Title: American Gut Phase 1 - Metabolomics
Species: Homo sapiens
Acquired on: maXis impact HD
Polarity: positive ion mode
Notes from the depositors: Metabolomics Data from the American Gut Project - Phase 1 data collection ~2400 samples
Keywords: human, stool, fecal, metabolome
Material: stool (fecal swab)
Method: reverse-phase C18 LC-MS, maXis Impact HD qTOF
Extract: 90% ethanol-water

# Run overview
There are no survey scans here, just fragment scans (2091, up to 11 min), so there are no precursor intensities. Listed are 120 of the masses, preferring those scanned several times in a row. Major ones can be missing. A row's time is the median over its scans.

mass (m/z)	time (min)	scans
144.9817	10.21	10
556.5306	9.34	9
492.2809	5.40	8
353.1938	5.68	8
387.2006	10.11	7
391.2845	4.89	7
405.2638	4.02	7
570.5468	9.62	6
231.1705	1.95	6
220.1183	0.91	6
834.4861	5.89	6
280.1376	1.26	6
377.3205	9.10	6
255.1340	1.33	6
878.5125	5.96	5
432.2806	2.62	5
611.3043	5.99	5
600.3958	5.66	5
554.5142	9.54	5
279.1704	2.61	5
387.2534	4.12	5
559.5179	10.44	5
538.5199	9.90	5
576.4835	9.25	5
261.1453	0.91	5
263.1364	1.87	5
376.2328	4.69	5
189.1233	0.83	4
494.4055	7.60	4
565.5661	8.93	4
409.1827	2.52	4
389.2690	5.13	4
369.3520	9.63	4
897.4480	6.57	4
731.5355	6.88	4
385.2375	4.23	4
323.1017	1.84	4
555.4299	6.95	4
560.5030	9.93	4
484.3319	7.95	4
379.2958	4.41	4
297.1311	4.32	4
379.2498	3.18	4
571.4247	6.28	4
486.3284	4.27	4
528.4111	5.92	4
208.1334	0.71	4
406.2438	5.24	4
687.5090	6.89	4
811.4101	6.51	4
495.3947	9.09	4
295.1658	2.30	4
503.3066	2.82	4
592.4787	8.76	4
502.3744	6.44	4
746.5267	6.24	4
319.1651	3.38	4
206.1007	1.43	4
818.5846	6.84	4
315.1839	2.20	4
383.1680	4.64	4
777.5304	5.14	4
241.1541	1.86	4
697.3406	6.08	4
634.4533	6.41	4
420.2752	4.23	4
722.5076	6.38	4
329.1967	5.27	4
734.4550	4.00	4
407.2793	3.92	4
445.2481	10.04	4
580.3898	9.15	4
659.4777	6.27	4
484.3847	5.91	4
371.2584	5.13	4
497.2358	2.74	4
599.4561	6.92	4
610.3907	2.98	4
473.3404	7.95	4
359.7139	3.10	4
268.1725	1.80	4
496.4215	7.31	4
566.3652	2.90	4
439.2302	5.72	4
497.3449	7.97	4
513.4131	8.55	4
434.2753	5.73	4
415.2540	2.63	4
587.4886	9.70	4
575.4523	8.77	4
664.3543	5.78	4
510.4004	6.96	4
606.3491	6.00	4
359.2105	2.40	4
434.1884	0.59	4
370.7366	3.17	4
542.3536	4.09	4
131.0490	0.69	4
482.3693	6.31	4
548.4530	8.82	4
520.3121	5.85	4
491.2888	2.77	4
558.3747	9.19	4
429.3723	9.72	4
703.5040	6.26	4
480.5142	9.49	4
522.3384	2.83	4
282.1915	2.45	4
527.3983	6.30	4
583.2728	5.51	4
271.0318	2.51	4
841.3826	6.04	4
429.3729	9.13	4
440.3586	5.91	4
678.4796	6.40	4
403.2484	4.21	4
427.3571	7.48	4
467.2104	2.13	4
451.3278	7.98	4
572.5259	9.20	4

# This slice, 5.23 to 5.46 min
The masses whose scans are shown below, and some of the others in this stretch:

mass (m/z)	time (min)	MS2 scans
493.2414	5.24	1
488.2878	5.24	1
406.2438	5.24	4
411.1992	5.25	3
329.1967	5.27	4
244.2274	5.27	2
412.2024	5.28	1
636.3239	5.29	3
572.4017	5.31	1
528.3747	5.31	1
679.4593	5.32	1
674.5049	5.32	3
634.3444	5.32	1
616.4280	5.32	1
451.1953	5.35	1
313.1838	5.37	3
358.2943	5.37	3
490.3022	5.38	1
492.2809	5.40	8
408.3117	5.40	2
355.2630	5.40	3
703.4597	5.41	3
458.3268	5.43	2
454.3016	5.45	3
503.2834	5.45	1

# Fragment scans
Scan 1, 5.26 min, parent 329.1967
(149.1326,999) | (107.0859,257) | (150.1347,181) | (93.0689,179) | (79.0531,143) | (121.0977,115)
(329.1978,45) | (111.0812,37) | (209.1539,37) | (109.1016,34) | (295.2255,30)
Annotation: Ion C17H29O6+, likely [M+H]+ of C17H28O6; structure open. Likely class: Carboxylic acids and derivatives.
Fragment ions: 79.0531: C6H7+; 93.0689: C7H9+; 107.0859: C8H11+; 149.1326: C11H17+; 329.1978: precursor

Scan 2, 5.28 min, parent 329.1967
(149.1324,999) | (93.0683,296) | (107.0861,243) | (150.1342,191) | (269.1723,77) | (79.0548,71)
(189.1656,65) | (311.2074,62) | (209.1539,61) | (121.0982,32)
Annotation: The ion is C17H29O6+. A better scan would help confirm this.
Fragment ions: 79.0548: C6H7+; 107.0861: C8H11+; 149.1324: C11H17+; 209.1539: C13H21O2+

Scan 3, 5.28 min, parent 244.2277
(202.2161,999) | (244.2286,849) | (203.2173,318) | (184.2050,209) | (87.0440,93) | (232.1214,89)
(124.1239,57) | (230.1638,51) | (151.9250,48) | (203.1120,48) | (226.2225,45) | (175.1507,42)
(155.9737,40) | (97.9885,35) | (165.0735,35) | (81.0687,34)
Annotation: Precursor loses C2H2O to 202.2161. By mass alone: 87.0440 C4H7O2+.

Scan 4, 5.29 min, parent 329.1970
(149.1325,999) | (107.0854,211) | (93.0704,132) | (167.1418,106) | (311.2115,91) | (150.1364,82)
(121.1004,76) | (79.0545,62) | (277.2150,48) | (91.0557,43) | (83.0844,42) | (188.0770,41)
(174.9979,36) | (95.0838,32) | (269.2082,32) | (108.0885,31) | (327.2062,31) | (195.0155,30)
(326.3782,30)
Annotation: Ion C17H29O6+, likely [M+H]+ of C17H28O6; structure open. Likely class: Carboxylic acids and derivatives.
Fragment ions: 79.0545: C6H7+; 83.0844: C6H11+; 93.0704: C7H9+; 107.0854: C8H11+; 121.1004: C9H13+; 149.1325: C11H17+; 167.1418: C11H19O+

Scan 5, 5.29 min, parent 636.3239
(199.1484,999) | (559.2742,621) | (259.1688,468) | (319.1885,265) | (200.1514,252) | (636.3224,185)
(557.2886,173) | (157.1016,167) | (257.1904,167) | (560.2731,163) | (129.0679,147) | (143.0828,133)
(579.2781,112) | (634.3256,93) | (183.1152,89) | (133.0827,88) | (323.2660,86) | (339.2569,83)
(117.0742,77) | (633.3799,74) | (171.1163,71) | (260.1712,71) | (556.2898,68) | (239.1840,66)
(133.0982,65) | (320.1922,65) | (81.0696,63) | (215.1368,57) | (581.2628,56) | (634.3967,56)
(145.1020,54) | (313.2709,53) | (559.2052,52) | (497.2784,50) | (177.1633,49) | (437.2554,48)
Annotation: Best ion formula, uncertain: C29H50NO14+. Another ion of the same compound would help confirm this.
Fragment ions: 81.0696: C6H9+; 157.1016: C12H13+; 171.1163: C13H15+; 177.1633: C13H21+; 199.1484: C15H19+; 257.1904: C18H25O+; 259.1688: C17H23O2+; 319.1885: C19H27O4+; 559.2742: C27H43O12+; 636.3224: precursor

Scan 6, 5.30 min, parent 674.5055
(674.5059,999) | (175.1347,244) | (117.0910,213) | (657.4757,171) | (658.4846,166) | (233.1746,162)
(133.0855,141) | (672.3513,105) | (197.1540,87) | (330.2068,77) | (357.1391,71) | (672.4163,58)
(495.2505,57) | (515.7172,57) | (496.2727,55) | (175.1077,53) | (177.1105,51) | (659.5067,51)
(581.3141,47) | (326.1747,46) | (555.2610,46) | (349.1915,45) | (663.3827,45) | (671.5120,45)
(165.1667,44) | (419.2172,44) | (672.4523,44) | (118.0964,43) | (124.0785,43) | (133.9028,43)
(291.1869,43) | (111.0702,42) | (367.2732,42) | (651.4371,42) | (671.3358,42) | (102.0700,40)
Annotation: Best ion formula, uncertain: C33H72NO12+. A better scan would help confirm this.

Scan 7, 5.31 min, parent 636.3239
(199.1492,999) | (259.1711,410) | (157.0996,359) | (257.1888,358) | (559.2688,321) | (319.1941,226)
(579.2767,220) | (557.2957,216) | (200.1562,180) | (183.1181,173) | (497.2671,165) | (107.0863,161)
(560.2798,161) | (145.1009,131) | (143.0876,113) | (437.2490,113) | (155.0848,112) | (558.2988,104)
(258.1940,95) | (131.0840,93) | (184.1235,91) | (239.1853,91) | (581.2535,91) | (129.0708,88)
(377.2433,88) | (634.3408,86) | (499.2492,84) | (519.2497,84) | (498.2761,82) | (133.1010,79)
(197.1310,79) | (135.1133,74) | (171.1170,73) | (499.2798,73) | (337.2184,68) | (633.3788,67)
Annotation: Best ion formula, uncertain: C29H50NO14+. Another ion of the same compound would help confirm this.

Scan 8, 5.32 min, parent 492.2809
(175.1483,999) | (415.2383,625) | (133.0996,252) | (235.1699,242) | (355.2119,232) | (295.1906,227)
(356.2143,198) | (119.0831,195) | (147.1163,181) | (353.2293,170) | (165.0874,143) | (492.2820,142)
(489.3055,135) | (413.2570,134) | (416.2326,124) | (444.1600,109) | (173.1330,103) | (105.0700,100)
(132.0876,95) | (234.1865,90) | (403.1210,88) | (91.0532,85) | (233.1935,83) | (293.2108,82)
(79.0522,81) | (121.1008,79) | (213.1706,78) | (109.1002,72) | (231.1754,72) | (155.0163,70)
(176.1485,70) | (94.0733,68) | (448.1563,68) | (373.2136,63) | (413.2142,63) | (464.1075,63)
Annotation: The ion is C23H42NO10+. A better scan would help confirm this.
Fragment ions: 91.0532: C7H7+; 105.0700: C8H9+; 109.1002: C8H13+; 121.1008: C9H13+; 147.1163: C11H15+; 173.1330: C13H17+; 175.1483: C13H19+; 235.1699: C15H23O2+; 293.2108: C18H29O3+; 295.1906: C17H27O4+; 355.2119: C19H31O6+; 413.2142: C21H33O8+; 492.2820: precursor

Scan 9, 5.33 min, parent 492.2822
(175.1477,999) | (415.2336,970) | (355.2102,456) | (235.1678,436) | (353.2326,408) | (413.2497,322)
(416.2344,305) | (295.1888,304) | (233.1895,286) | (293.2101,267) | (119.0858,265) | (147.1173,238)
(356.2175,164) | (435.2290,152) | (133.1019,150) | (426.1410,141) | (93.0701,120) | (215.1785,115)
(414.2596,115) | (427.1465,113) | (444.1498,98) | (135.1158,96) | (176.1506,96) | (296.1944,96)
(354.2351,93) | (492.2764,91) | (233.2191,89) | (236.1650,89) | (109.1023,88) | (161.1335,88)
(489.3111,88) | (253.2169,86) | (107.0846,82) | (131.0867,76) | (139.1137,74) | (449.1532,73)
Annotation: Ion C23H42NO10+, likely [M+NH4]+ of C23H38O10; structure open. Likely class: Carboxylic acids and derivatives.
Possible structures for C23H38O10 [M+NH4]+ (probability): 0.09 (4,6,7,9-tetraacetyloxy-5-propyldecan-2-yl) acetate, CCCC(C(CC(C)OC(C)=O)OC(C)=O)C(OC(C)=O)C(CC(C)OC(C)=O)OC(C)=O; 0.05 CCCC(CC(CC(CC(CC(C)OC(C)=O)OC(C)=O)OC(C)=O)OC(C)=O)OC(C)=O (in silico); 0.86 none of these
Fragment ions: 93.0701: C7H9+; 107.0846: C8H11+; 119.0858: C9H11+; 135.1158: C10H15+; 147.1173: C11H15+; 175.1477: C13H19+; 215.1785: C16H23+; 233.1895: C16H25O+; 235.1678: C15H23O2+; 236.1650: C14H22NO2+; 253.2169: C16H29O2+; 293.2101: C18H29O3+; 295.1888: C17H27O4+; 353.2326: C20H33O5+; 355.2102: C19H31O6+; 356.2175: C19H32O6+•; 414.2596: C22H38O7+•; 415.2336: C21H35O8+; 492.2764: precursor

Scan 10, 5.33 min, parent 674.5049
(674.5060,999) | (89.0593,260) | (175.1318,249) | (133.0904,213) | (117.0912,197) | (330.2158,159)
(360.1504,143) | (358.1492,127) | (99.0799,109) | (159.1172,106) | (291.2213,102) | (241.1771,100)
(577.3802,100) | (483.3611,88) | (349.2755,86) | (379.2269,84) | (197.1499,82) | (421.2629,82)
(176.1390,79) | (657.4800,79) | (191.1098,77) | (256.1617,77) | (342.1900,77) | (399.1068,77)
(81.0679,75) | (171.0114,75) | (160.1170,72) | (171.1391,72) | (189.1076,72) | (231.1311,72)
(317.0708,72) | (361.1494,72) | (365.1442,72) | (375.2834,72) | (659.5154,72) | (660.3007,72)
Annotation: Best ion formula, uncertain: C33H72NO12+. A better scan would help confirm this.

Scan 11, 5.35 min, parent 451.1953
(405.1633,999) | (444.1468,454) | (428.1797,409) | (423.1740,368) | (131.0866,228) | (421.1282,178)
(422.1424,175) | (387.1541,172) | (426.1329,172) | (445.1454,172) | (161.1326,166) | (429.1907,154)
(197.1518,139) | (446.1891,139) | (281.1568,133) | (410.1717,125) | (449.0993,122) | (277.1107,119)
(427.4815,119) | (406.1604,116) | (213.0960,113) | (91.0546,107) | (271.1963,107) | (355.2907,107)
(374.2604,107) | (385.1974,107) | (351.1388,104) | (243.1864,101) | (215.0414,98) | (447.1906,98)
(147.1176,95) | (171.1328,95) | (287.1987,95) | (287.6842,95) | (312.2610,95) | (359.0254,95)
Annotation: By mass alone: 161.1326 C12H17+, 91.0546 C7H7+.

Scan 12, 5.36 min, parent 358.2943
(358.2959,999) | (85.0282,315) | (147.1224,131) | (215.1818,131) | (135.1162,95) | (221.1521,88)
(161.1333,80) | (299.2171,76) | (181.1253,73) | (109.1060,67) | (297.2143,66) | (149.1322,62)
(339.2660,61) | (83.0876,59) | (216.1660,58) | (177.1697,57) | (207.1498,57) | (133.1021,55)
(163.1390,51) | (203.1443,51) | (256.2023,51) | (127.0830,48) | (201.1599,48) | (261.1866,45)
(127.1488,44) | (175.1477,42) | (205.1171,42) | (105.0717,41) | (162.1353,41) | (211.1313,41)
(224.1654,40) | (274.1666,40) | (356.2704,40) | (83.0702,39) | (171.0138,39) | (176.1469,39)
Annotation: Best ion formula, uncertain: C20H40NO4+. A better scan would help confirm this.

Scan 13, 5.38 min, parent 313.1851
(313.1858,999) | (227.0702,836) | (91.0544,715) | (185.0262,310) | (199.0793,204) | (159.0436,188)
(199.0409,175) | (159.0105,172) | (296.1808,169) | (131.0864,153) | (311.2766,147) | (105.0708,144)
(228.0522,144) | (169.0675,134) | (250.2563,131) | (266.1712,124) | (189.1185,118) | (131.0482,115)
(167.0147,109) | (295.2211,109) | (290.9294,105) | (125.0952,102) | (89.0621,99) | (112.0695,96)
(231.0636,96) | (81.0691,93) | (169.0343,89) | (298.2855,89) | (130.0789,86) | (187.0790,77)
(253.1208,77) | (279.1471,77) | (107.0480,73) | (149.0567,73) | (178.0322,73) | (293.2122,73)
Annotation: By mass alone: 91.0544 C7H7+, 81.0691 C6H9+.

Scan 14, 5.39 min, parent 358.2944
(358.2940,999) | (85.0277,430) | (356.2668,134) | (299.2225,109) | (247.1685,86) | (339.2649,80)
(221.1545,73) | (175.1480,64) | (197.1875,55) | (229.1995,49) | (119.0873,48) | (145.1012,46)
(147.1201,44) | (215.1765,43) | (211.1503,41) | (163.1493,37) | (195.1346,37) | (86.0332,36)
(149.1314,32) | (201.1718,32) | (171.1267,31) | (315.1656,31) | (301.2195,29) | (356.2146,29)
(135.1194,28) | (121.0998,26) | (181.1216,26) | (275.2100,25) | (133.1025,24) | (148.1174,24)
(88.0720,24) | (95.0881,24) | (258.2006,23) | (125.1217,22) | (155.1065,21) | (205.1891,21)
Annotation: Best ion formula, uncertain: C20H40NO4+. Likely class: Fatty Acyls.
Fragment ions: 85.0277: C4H5O2+; 145.1012: C11H13+; 149.1314: C11H17+; 155.1065: C9H15O2+; 175.1480: C13H19+; 181.1216: C11H17O2+; 299.2225: C17H31O4+; 358.2940: precursor

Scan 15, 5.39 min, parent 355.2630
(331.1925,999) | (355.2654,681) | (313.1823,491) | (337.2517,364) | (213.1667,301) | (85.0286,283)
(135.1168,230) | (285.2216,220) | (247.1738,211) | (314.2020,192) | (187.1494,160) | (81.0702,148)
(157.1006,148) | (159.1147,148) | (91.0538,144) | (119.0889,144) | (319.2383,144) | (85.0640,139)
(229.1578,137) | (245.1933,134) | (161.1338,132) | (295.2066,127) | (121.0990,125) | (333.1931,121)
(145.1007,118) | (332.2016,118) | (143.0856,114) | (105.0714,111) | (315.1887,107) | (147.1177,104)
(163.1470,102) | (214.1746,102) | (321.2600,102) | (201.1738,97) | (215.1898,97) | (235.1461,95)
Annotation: Precursor loses H2O to 337.2517. By mass alone: 163.1470 C12H19+, 157.1006 C12H13+, 145.1007 C11H13+, 143.0856 C11H11+, 135.1168 C10H15+, 91.0538 C7H7+, 85.0286 C4H5O2+, 81.0702 C6H9+.

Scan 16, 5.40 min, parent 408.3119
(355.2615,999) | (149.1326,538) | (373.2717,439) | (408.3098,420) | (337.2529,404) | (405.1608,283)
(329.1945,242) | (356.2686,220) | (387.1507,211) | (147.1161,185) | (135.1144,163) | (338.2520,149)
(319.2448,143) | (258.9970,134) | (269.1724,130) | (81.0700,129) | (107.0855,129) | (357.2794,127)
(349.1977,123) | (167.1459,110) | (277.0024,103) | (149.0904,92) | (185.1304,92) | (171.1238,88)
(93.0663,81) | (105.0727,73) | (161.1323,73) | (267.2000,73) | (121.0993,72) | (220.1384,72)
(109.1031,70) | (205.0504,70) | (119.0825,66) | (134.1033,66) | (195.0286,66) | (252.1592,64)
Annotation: Ion C24H42NO4+, likely [M+NH4]+ of C24H38O4; structure open. Likely class: Steroids and steroid derivatives.
Fragment ions: 81.0700: C6H9+; 107.0855: C8H11+; 147.1161: C11H15+; 149.1326: C11H17+; 161.1323: C12H17+; 252.1592: C14H22NO3+; 337.2529: C24H33O+; 355.2615: C24H35O2+; 356.2686: C24H36O2+•; 373.2717: C24H37O3+; 408.3098: precursor

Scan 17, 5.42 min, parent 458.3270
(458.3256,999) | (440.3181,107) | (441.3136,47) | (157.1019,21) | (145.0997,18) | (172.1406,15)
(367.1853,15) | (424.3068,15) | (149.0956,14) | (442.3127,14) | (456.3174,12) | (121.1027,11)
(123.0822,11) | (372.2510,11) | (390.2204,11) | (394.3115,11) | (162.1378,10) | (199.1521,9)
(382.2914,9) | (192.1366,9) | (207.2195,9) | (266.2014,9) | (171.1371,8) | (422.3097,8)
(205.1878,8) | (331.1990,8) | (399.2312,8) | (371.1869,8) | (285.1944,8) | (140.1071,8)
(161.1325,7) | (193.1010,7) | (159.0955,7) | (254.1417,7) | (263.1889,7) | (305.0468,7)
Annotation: Best ion formula, uncertain: C28H44NO4+.

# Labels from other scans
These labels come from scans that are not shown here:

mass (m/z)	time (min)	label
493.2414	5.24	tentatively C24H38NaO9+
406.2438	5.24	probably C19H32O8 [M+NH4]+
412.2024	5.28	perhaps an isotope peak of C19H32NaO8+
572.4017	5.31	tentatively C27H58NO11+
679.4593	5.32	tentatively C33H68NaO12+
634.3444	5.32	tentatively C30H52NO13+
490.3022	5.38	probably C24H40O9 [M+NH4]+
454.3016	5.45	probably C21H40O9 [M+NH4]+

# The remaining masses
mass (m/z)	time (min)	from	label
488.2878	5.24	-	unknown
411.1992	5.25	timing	probably [M+Na]+ of the molecule that gives 406.2438 (C19H32O8)
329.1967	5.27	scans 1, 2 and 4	probably C17H28O6 [M+H]+
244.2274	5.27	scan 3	unknown
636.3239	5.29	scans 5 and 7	tentatively C29H50NO14+
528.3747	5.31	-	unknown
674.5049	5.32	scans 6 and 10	tentatively C33H72NO12+
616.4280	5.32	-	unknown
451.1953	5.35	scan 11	unknown
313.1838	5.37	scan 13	unknown
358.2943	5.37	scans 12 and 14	tentatively C20H40NO4+
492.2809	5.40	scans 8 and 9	probably C23H38O10 [M+NH4]+
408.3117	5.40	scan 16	probably C24H38O4 [M+NH4]+
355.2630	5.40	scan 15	unknown
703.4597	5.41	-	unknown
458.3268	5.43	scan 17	tentatively C28H44NO4+
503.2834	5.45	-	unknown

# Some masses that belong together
- At 5.24 min, 2 masses probably come from one molecule, C19H32O8: 406.2438 [M+NH4]+ and 411.1992 [M+Na]+.